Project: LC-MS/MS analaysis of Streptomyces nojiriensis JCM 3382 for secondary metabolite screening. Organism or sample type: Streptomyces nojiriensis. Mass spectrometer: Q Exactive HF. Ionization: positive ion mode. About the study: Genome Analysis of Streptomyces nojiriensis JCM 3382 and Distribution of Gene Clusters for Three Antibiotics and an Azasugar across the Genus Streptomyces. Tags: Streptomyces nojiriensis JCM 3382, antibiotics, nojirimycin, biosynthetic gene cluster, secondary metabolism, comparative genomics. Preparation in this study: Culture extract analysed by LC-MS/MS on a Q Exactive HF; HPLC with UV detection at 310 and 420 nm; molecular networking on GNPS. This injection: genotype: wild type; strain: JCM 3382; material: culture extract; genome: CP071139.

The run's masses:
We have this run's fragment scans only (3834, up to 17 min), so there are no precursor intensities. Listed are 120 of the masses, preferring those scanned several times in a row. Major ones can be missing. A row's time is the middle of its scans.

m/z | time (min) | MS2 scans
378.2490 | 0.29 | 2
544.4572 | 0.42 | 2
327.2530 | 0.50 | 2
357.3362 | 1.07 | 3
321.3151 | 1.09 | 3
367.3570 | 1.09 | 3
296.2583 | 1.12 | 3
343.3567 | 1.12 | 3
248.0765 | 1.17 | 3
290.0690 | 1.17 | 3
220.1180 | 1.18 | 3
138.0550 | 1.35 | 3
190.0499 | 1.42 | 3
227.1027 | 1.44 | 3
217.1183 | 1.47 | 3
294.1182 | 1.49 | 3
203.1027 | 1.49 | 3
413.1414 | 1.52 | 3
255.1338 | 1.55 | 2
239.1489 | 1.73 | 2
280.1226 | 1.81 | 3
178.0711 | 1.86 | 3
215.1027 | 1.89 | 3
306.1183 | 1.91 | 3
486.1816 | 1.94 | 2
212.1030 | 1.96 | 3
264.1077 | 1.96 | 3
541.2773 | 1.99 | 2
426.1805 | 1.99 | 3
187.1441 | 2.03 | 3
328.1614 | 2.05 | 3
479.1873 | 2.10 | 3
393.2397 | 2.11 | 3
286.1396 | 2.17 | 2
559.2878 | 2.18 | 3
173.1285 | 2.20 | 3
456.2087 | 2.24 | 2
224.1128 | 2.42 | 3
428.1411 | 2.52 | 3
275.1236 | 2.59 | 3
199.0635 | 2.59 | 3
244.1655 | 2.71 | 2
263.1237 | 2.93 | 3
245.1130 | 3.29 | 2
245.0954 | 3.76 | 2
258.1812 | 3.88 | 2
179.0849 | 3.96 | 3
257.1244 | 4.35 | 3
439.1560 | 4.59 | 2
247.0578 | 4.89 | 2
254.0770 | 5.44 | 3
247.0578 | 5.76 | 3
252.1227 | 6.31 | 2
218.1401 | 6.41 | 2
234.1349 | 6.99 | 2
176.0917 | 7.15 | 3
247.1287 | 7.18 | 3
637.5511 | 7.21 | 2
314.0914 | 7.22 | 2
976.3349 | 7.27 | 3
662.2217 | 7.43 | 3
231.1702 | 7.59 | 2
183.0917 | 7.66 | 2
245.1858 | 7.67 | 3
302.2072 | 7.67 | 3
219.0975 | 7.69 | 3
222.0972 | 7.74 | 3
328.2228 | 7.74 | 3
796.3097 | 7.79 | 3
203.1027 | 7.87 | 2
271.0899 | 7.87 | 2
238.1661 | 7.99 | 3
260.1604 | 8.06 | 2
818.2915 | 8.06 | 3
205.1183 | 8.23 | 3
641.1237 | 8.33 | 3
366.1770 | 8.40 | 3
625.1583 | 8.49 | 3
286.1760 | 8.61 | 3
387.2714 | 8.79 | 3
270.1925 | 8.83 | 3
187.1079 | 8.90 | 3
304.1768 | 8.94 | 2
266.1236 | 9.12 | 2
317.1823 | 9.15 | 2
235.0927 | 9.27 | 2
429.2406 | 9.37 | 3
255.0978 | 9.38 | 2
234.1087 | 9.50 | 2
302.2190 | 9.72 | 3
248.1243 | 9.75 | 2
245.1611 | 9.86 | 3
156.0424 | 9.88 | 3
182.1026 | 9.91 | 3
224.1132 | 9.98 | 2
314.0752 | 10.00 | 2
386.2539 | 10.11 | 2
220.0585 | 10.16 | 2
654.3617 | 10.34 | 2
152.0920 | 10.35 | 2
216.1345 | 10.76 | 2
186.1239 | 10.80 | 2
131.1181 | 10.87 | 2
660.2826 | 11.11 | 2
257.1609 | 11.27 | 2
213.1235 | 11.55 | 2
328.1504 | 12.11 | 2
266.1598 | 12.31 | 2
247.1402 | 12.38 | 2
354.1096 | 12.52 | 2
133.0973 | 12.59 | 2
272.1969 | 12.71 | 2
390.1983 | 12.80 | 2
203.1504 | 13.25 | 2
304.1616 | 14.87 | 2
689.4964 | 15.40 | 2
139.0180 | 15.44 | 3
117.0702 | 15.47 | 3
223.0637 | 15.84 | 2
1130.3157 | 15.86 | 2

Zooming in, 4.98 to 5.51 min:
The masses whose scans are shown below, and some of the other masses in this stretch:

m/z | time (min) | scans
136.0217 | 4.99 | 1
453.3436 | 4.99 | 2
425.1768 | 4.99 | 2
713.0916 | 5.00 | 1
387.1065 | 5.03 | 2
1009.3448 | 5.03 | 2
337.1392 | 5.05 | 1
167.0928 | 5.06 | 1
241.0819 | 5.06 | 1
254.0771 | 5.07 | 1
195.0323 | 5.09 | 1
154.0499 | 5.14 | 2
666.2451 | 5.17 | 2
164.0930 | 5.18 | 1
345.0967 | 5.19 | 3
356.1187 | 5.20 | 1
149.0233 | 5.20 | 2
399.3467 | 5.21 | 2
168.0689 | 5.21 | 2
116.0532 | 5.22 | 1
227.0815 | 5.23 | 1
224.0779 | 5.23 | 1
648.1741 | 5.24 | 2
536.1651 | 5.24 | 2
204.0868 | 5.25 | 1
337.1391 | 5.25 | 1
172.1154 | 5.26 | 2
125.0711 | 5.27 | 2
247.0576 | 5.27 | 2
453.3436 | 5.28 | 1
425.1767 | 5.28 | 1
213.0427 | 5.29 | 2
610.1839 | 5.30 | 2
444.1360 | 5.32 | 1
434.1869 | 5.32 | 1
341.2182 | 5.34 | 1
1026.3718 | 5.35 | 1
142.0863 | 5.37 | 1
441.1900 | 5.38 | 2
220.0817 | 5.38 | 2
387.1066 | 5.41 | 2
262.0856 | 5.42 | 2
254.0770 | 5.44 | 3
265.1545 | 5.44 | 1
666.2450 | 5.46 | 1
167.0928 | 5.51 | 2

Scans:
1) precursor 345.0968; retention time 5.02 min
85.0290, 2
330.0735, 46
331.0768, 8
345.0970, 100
Likely Eupatilin, COc1ccc(-c2cc(=O)c3c(O)c(OC)c(O)cc3o2)cc1OC or a close isomer (C18H16O7, [M+H]+). (p = 0.77). Likely class: Flavonoids.
Assigned peaks: 85.0290: C4H5O2+; 330.0735: C17H14O7+•; 345.0970: C18H17O7+ precursor
Candidates for C18H16O7 [M+H]+, with the chance of each: Eupatilin, COc1ccc(-c2cc(=O)c3c(O)c(OC)c(O)cc3o2)cc1OC 25%; Cirsilineol, COc1cc(-c2cc(=O)c3c(O)c(OC)c(OC)cc3o2)ccc1O 4%; not listed 71%

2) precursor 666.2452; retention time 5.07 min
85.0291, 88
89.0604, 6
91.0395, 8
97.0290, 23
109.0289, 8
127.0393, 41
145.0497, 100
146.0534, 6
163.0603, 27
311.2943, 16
Ion C24H44NO20+, likely [M+NH4]+ of C24H40O20; structure open. (p = 0.95).
Assigned peaks: 85.0291: C4H5O2+; 89.0604: C4H9O2+; 91.0395: C3H7O3+; 97.0290: C5H5O2+; 109.0289: C6H5O2+; 127.0393: C6H7O3+; 145.0497: C6H9O4+; 163.0603: C6H11O5+
Candidates for C24H40O20 [M+NH4]+, with the chance of each: Cyclotetraglucose, OCC1OC2OCC3OC(OC4C(O)C(CO)OC(OCC5OC(OC(C1O)C2O)C(O)C(O)C5O)C4O)C(O)C(O)C3O 7%; OC1C2COC3OC(COC4OC(COC5OC(COC(O2)C(O)C1O)C(O)C(O)C5O)C(O)C(O)C4O)C(O)C(O)C3O 5%; not listed 88%

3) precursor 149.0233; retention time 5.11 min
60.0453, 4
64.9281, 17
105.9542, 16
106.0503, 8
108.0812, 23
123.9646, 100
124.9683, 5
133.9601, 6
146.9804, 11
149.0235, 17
Composition C8H5O3+; not identified further. Possibly formed in the source. Much of the strong signal is not assigned to this ion.

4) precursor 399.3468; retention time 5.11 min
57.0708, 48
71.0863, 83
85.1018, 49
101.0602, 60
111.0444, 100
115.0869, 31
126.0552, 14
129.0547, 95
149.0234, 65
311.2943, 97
Ion C24H47O4+, likely [M+H]+ of C24H46O4; structure open. (p = 0.97).
Assigned peaks: 57.0708: C4H9+; 71.0863: C5H11+; 85.1018: C6H13+; 101.0602: C5H9O2+; 111.0444: C6H7O2+; 129.0547: C6H9O3+
Candidates for C24H46O4 [M+H]+, with the chance of each: bis(7-methyloctyl) hexanedioate, CC(C)CCCCCCOC(=O)CCCCC(=O)OCCCCCCC(C)C 7%; 6-(16-methylheptadecoxy)-6-oxohexanoic acid, CC(C)CCCCCCCCCCCCCCCOC(=O)CCCCC(=O)O 4%; 6-O-(3-methylbutyl) 1-O-tridecyl hexanedioate, CCCCCCCCCCCCCOC(=O)CCCCC(=O)OCCC(C)C 3%; not listed 86%

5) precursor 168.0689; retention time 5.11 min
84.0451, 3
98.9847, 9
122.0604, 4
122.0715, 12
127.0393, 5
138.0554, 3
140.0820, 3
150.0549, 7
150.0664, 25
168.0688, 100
Not annotated.

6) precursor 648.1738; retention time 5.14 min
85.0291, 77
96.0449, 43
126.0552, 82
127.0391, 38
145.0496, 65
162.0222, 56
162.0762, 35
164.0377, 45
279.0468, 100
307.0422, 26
By mass alone: 162.0762 C6H12NO4+, 145.0496 C6H9O4+, 127.0391 C6H7O3+, 126.0552 C6H8NO2+, 96.0449 C5H6NO+, 85.0291 C4H5O2+.

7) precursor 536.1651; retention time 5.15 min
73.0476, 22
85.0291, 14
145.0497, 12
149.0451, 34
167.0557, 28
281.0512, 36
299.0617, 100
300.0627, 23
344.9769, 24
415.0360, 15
By mass alone: 149.0451 C5H9O5+, 145.0497 C6H9O4+, 85.0291 C4H5O2+.

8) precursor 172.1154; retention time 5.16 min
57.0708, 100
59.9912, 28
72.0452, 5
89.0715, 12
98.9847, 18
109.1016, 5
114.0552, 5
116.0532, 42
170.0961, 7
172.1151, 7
Ion C9H18NS+, likely [M+H]+ of C9H17NS; structure open. (p = 0.99).
Assigned peaks: 57.0708: C4H9+; 59.9912: CH2NS+; 109.1016: C8H13+ (loss of CH5NS); 116.0532: C5H10NS+ (loss of C4H8); 172.1151: C9H18NS+ precursor
Candidates for C9H17NS [M+H]+, with the chance of each: CC(C)CCCCCN=C=S (in silico) 15%; 1-isothiocyanato-2,4,4-trimethylpentane, CC(CN=C=S)CC(C)(C)C 9%; 2-isothiocyanato-2,4,4-trimethylpentane, CC(C)(C)CC(C)(C)N=C=S 7%; not listed 69%

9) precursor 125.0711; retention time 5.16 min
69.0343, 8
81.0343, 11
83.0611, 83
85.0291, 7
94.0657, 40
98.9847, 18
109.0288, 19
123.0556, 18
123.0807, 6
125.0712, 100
Ion C6H9N2O+, likely [M+H]+ of C6H8N2O; structure open. (p = 0.90).
Assigned peaks: 69.0343: C4H5O+ (loss of C2H4N2); 81.0343: C5H5O+ (loss of CH4N2); 83.0611: C4H7N2+ (loss of C2H2O); 125.0712: C6H9N2O+ precursor

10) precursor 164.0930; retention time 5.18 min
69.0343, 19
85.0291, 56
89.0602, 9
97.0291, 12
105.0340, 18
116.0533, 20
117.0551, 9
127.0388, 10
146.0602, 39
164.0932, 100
Ion formula probably C7H10N5+. The call may need more than this one scan.

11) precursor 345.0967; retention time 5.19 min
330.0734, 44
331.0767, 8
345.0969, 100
Likely Eupatilin, COc1ccc(-c2cc(=O)c3c(O)c(OC)c(O)cc3o2)cc1OC or a close isomer (C18H16O7, [M+H]+). (p = 0.77).
Assigned peaks: 330.0734: C17H14O7+•; 345.0969: C18H17O7+ precursor
Candidates for C18H16O7 [M+H]+, with the chance of each: Eupatilin, COc1ccc(-c2cc(=O)c3c(O)c(OC)c(O)cc3o2)cc1OC 25%; Cirsilineol, COc1cc(-c2cc(=O)c3c(O)c(OC)c(OC)cc3o2)ccc1O 4%; not listed 71%

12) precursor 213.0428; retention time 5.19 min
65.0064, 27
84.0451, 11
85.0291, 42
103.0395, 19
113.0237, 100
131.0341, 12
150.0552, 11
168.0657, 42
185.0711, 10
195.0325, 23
Mass differences fit H2O to 195.0325. By mass alone: 103.0395 C4H7O3+, 85.0291 C4H5O2+, 84.0451 C4H6NO+.

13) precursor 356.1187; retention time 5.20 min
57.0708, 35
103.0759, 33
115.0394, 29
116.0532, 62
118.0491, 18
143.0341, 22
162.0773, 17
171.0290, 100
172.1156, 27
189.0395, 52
Ion C12H22NO11+, likely [M+NH4]+ of C12H18O11; structure open. (p = 0.87).
Assigned peaks: 57.0708: C4H9+; 103.0759: C5H11O2+; 115.0394: C5H7O3+; 143.0341: C6H7O4+; 162.0773: C6H12NO4+; 171.0290: C7H7O5+; 189.0395: C7H9O6+

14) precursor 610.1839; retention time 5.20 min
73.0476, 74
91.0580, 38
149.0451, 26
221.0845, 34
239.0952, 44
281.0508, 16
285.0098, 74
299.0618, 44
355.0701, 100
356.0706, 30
By mass alone: 149.0451 C5H9O5+.

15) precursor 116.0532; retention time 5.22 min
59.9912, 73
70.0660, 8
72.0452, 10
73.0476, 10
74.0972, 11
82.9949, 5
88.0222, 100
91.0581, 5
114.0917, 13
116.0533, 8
Composition C5H10NS+; not identified further. Possibly formed in the source. (p = 0.98).
Assigned peaks: 59.9912: CH2NS+ (loss of C4H8); 70.0660: C4H8N+ (loss of CH2S); 88.0222: C3H6NS+ (loss of C2H4); 116.0533: C5H10NS+ precursor

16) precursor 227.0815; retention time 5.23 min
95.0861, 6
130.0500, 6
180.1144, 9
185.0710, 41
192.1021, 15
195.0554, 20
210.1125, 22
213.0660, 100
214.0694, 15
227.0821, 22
Ion C13H11N2O2+, likely [M+H]+ of C13H10N2O2; structure open. (p = 0.99).
Assigned peaks: 185.0710: C11H9N2O+ (loss of C2H2O); 195.0554: C12H7N2O+ (loss of CH4O); 213.0660: C12H9N2O2+ (loss of CH2); 227.0821: C13H11N2O2+ precursor
Candidates for C13H10N2O2 [M+H]+, with the chance of each: COC(=O)c1nccc2c1[nH]c1ccccc12 16%; COC(=O)c1cc2c3ccccc3nc-2c[nH]1 (in silico) 9%; not listed 75%

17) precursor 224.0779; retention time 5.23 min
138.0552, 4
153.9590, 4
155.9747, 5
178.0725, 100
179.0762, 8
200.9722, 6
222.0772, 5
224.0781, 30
Ion formula probably C8H10N5O3+. The call may need more than this one scan. (p = 0.83).
Assigned peaks: 178.0725: C7H8N5O+ (loss of CH2O2); 224.0781: C8H10N5O3+ precursor
Candidates for C8H9N5O3 [M+H]+, with the chance of each: 2-[(6-oxo-1,7-dihydropurin-2-yl)amino]propanoic acid, CC(Nc1nc2nc[nH]c2c(=O)[nH]1)C(=O)O 35%; 2-[(1-hydroxy-2-oxopropyl)amino]-1,7-dihydropurin-6-one, CC(=O)C(O)Nc1nc2nc[nH]c2c(=O)[nH]1 3%; not listed 62%

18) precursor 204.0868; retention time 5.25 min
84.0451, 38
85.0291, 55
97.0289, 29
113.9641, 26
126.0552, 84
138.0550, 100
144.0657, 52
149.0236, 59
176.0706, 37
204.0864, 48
Composition C8H14NO5+; not identified further. (p = 1.00).
Assigned peaks: 84.0451: C4H6NO+; 85.0291: C4H5O2+; 97.0289: C5H5O2+; 126.0552: C6H8NO2+ (loss of C2H6O3); 138.0550: C7H8NO2+; 144.0657: C6H10NO3+ (loss of C2H4O2); 204.0864: C8H14NO5+ precursor

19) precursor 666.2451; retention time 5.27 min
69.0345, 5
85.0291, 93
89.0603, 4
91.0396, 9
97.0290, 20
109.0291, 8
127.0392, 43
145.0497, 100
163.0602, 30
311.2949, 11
Ion C24H44NO20+, likely [M+NH4]+ of C24H40O20; structure open. (p = 0.96).
Assigned peaks: 69.0345: C4H5O+; 85.0291: C4H5O2+; 89.0603: C4H9O2+; 91.0396: C3H7O3+; 97.0290: C5H5O2+; 109.0291: C6H5O2+; 127.0392: C6H7O3+; 145.0497: C6H9O4+; 163.0602: C6H11O5+
Candidates for C24H40O20 [M+NH4]+, with the chance of each: Cyclotetraglucose, OCC1OC2OCC3OC(OC4C(O)C(CO)OC(OCC5OC(OC(C1O)C2O)C(O)C(O)C5O)C4O)C(O)C(O)C3O 7%; OC1C2COC3OC(COC4OC(COC5OC(COC(O2)C(O)C1O)C(O)C(O)C5O)C(O)C(O)C4O)C(O)C(O)C3O 5%; not listed 88%

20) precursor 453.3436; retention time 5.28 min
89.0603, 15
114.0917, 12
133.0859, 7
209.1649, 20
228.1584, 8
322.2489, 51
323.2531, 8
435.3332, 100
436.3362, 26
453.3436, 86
Tentatively O=C1CCCCCNC(=O)CCCCCNC(=O)CCCCCNC(=O)CCCCCN1 (C24H44N4O4, [M+H]+). (p = 0.63).
Assigned peaks: 114.0917: C6H12NO+; 209.1649: C12H21N2O+; 322.2489: C18H32N3O2+; 435.3332: C24H43N4O3+ (loss of H2O); 453.3436: C24H45N4O4+ precursor
Candidates for C24H44N4O4 [M+H]+, with the chance of each: O=C1CCCCCNC(=O)CCCCCNC(=O)CCCCCNC(=O)CCCCCN1 63%; not listed 37%

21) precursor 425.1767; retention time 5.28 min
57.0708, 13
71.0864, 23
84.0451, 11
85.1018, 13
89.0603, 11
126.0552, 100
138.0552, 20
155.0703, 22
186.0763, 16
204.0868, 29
Ion C16H29N2O11+, likely [M+H]+ of C16H28N2O11; structure open. (p = 0.98).
Assigned peaks: 57.0708: C4H9+; 71.0864: C5H11+; 84.0451: C4H6NO+; 85.1018: C6H13+; 89.0603: C4H9O2+; 126.0552: C6H8NO2+; 138.0552: C7H8NO2+; 155.0703: C8H11O3+; 186.0763: C8H12NO4+; 204.0868: C8H14NO5+
Candidates for C16H28N2O11 [M+H]+, with the chance of each: NAGOS-2, CC(=O)NC1C(O)OC(CO)C(OC2OC(CO)C(O)C(O)C2NC(C)=O)C1O 14%; GlcpNAc-(1->3)-GalpNAc, CC(=O)NC1C(OC2C(O)C(CO)OC(O)C2NC(C)=O)OC(CO)C(O)C1O 9%; CC(=O)NC1C(O)OC(COC2OC(CO)C(O)C(O)C2NC(C)=O)C(O)C1O 5%; not listed 72%

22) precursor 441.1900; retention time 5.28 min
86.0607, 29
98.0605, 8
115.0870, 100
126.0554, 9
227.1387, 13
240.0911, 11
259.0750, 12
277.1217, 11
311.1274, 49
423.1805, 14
Mass differences fit H2O to 423.1805. By mass alone: 126.0554 C6H8NO2+, 115.0870 C5H11N2O+, 98.0605 C5H8NO+, 86.0607 C4H8NO+.

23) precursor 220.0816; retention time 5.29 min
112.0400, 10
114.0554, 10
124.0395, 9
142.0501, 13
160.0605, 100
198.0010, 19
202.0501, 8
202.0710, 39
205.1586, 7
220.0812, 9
Ion C8H14NO6+, likely [M+H]+ of C8H13NO6; structure open. (p = 0.79).
Assigned peaks: 112.0400: C5H6NO2+; 114.0554: C5H8NO2+; 124.0395: C6H6NO2+; 142.0501: C6H8NO3+ (loss of C2H6O3); 160.0605: C6H10NO4+ (loss of C2H4O2); 202.0710: C8H12NO5+ (loss of H2O); 220.0812: C8H14NO6+ precursor
Candidates for C8H13NO6 [M+H]+, with the chance of each: CC(=O)NC1C(=O)OC(CO)C(O)C1O 18%; not listed 82%

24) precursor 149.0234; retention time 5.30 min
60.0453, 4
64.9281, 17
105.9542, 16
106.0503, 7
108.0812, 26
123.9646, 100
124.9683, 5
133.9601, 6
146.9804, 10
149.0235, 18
Ion formula probably C8H5O3+. Possibly formed in the source. Much of the strong signal is not assigned to this ion.

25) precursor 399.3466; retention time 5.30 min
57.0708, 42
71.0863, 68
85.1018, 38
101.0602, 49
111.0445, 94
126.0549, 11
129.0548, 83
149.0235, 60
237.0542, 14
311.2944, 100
Ion C24H47O4+, likely [M+H]+ of C24H46O4; structure open. (p = 0.84).
Assigned peaks: 57.0708: C4H9+; 71.0863: C5H11+; 85.1018: C6H13+; 101.0602: C5H9O2+; 111.0445: C6H7O2+; 129.0548: C6H9O3+; 311.2944: C20H39O2+ (loss of C4H8O2)

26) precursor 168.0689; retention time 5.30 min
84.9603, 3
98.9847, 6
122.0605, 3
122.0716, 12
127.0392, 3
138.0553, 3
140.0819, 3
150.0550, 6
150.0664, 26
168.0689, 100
Unassigned.

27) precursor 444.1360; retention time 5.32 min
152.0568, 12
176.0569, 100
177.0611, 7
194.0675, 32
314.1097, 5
Not annotated.

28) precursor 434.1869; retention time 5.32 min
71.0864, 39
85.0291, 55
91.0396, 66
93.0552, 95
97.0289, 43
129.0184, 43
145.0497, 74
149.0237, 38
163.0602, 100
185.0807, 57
Composition C15H32NO13+; not identified further. (p = 0.99).
Assigned peaks: 71.0864: C5H11+; 85.0291: C4H5O2+; 91.0396: C3H7O3+; 93.0552: C3H9O3+; 97.0289: C5H5O2+; 129.0184: C5H5O4+; 145.0497: C6H9O4+; 149.0237: C8H5O3+; 163.0602: C6H11O5+; 185.0807: C9H13O4+

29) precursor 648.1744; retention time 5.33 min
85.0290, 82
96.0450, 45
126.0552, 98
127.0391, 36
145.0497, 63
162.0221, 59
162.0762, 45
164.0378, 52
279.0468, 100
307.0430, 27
By mass alone: 162.0762 C6H12NO4+, 145.0497 C6H9O4+, 127.0391 C6H7O3+, 126.0552 C6H8NO2+, 96.0450 C5H6NO+, 85.0290 C4H5O2+.

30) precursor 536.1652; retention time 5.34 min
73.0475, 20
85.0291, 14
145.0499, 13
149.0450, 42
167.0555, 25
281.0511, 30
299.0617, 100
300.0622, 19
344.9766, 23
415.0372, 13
By mass alone: 149.0450 C5H9O5+, 145.0499 C6H9O4+, 85.0291 C4H5O2+.

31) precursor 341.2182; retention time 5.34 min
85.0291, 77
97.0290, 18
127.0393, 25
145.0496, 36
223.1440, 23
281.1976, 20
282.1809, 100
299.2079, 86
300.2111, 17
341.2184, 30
Mass differences fit C2H2O to 299.2079, C2H4O2 to 281.1976. By mass alone: 127.0393 C6H7O3+, 97.0290 C5H5O2+, 85.0291 C4H5O2+.

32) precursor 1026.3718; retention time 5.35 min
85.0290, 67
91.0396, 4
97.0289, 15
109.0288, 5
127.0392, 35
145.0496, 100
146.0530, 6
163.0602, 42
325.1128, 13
By mass alone: 145.0496 C6H9O4+, 127.0392 C6H7O3+, 97.0289 C5H5O2+, 85.0290 C4H5O2+.

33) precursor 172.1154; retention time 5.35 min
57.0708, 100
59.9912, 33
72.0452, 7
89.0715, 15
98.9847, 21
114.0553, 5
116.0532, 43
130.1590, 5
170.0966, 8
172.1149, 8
Ion C9H18NS+, likely [M+H]+ of C9H17NS; structure open. (p = 0.99).
Assigned peaks: 57.0708: C4H9+; 59.9912: CH2NS+; 116.0532: C5H10NS+ (loss of C4H8); 172.1149: C9H18NS+ precursor
Candidates for C9H17NS [M+H]+, with the chance of each: CC(C)CCCCCN=C=S (in silico) 15%; 1-isothiocyanato-2,4,4-trimethylpentane, CC(CN=C=S)CC(C)(C)C 9%; 2-isothiocyanato-2,4,4-trimethylpentane, CC(C)(C)CC(C)(C)N=C=S 7%; not listed 69%

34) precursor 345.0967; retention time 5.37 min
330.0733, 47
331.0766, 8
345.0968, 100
Likely Eupatilin, COc1ccc(-c2cc(=O)c3c(O)c(OC)c(O)cc3o2)cc1OC or a close isomer (C18H16O7, [M+H]+). (p = 0.77). Likely class: Flavonoids.
Assigned peaks: 330.0733: C17H14O7+•; 345.0968: C18H17O7+ precursor
Candidates for C18H16O7 [M+H]+, with the chance of each: Eupatilin, COc1ccc(-c2cc(=O)c3c(O)c(OC)c(O)cc3o2)cc1OC 25%; Cirsilineol, COc1cc(-c2cc(=O)c3c(O)c(OC)c(OC)cc3o2)ccc1O 4%; not listed 71%

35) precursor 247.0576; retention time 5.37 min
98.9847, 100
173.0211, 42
Likely glycero-3-phospho-(1'-glycerol), O=P(O)(OCC(O)CO)OCC(O)CO (C6H15O8P, [M+H]+). (p = 0.72).
Assigned peaks: 98.9847: H4O4P+; 173.0211: C3H10O6P+ (loss of C3H6O2)
Candidates for C6H15O8P [M+H]+, with the chance of each: glycero-3-phospho-(1'-glycerol), O=P(O)(OCC(O)CO)OCC(O)CO 72%; O=P(O)(OCC(O)CO)OC(CO)CO 4%; not listed 24%

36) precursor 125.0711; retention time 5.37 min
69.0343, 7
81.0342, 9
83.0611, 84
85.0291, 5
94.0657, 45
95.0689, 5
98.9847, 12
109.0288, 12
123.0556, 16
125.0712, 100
Ion C6H9N2O+, likely [M+H]+ of C6H8N2O; structure open. (p = 0.90).
Assigned peaks: 69.0343: C4H5O+ (loss of C2H4N2); 81.0342: C5H5O+ (loss of CH4N2); 83.0611: C4H7N2+ (loss of C2H2O); 125.0712: C6H9N2O+ precursor

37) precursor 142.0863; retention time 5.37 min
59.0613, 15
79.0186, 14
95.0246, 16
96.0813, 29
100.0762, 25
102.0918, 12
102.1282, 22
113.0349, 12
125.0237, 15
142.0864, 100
Composition C7H12NO2+; not identified further.

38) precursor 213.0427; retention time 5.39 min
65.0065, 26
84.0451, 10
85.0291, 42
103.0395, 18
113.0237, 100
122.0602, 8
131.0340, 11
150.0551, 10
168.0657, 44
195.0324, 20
Mass differences fit H2O to 195.0324. By mass alone: 150.0551 C8H8NO2+, 122.0602 C7H8NO+, 103.0395 C4H7O3+, 85.0291 C4H5O2+, 84.0451 C4H6NO+. Tentative formulas, best first: C8H10N2O3P+ 0.67. If right, neutral C8H9N2O3P, [M+H]+.

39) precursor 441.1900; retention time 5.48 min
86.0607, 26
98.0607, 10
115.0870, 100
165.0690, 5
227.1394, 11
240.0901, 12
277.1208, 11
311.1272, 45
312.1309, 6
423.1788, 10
By mass alone: 115.0870 C5H11N2O+, 98.0607 C5H8NO+, 86.0607 C4H8NO+.

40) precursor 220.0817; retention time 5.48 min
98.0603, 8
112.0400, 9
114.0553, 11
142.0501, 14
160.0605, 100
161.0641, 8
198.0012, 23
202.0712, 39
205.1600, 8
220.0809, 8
Ion C8H14NO6+, likely [M+H]+ of C8H13NO6; structure open. (p = 0.79).
Assigned peaks: 98.0603: C5H8NO+; 112.0400: C5H6NO2+; 114.0553: C5H8NO2+; 142.0501: C6H8NO3+ (loss of C2H6O3); 160.0605: C6H10NO4+ (loss of C2H4O2); 202.0712: C8H12NO5+ (loss of H2O); 220.0809: C8H14NO6+ precursor
Candidates for C8H13NO6 [M+H]+, with the chance of each: CC(=O)NC1C(=O)OC(CO)C(O)C1O 18%; not listed 82%

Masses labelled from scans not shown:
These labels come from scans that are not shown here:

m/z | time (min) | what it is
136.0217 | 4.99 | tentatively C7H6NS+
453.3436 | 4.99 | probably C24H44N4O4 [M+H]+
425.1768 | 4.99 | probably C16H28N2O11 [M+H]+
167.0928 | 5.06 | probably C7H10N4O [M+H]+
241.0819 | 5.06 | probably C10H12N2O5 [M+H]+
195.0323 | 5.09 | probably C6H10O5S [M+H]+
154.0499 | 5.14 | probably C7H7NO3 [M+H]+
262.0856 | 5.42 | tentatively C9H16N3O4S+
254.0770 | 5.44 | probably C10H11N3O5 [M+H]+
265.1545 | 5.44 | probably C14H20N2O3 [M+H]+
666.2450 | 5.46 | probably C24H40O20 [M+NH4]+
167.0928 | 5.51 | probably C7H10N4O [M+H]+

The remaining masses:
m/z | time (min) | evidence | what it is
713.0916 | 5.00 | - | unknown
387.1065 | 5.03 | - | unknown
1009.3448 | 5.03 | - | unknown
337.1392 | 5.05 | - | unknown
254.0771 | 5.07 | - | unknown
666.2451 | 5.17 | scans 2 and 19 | probably C24H40O20 [M+NH4]+
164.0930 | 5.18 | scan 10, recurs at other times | tentatively C7H10N5+ (perhaps background, or a peak's tail)
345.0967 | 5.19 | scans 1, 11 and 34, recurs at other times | likely Eupatilin or an isomer, C18H16O7 [M+H]+ (perhaps background, or a peak's tail)
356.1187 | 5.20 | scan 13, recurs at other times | probably C12H18O11 [M+NH4]+ (perhaps background, or a peak's tail)
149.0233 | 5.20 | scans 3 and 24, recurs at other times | probably C8H5O3+ (the spectrum may be mixed) (perhaps background, or a peak's tail)
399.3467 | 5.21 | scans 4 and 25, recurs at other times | probably C24H46O4 [M+H]+ (perhaps background, or a peak's tail)
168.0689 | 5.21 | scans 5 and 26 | unknown
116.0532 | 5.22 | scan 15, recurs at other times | C5H10NS+ (perhaps background, or a peak's tail)
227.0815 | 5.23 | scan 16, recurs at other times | probably C13H10N2O2 [M+H]+ (perhaps background, or a peak's tail)
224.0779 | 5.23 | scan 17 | tentatively C8H10N5O3+
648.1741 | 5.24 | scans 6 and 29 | unknown
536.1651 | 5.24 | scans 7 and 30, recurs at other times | unknown (perhaps background, or a peak's tail)
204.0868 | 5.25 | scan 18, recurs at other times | C8H14NO5+ (perhaps background, or a peak's tail)
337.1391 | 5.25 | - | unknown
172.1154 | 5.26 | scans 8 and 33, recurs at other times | probably C9H17NS [M+H]+ (perhaps background, or a peak's tail)
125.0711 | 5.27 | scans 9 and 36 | probably C6H8N2O [M+H]+
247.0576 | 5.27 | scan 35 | likely glycero-3-phospho-(1'-glycerol), C6H15O8P [M+H]+
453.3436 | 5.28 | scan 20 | tentatively O=C1CCCCCNC(=O)CCCCCNC(=O)CCCCCNC(=O)CCCCCN1, C24H44N4O4 [M+H]+, usually a lab contaminant
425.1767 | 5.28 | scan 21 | probably C16H28N2O11 [M+H]+
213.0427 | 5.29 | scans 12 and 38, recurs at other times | unknown (perhaps background, or a peak's tail)
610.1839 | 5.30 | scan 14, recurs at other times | unknown (perhaps background, or a peak's tail)
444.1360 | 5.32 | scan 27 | unknown
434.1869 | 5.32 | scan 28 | C15H32NO13+
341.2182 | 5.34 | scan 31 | unknown
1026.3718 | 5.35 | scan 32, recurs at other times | unknown (perhaps background, or a peak's tail)
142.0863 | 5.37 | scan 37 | probably C7H12NO2+
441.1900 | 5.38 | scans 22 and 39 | unknown
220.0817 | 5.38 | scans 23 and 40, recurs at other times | probably C8H13NO6 [M+H]+ (perhaps background, or a peak's tail)
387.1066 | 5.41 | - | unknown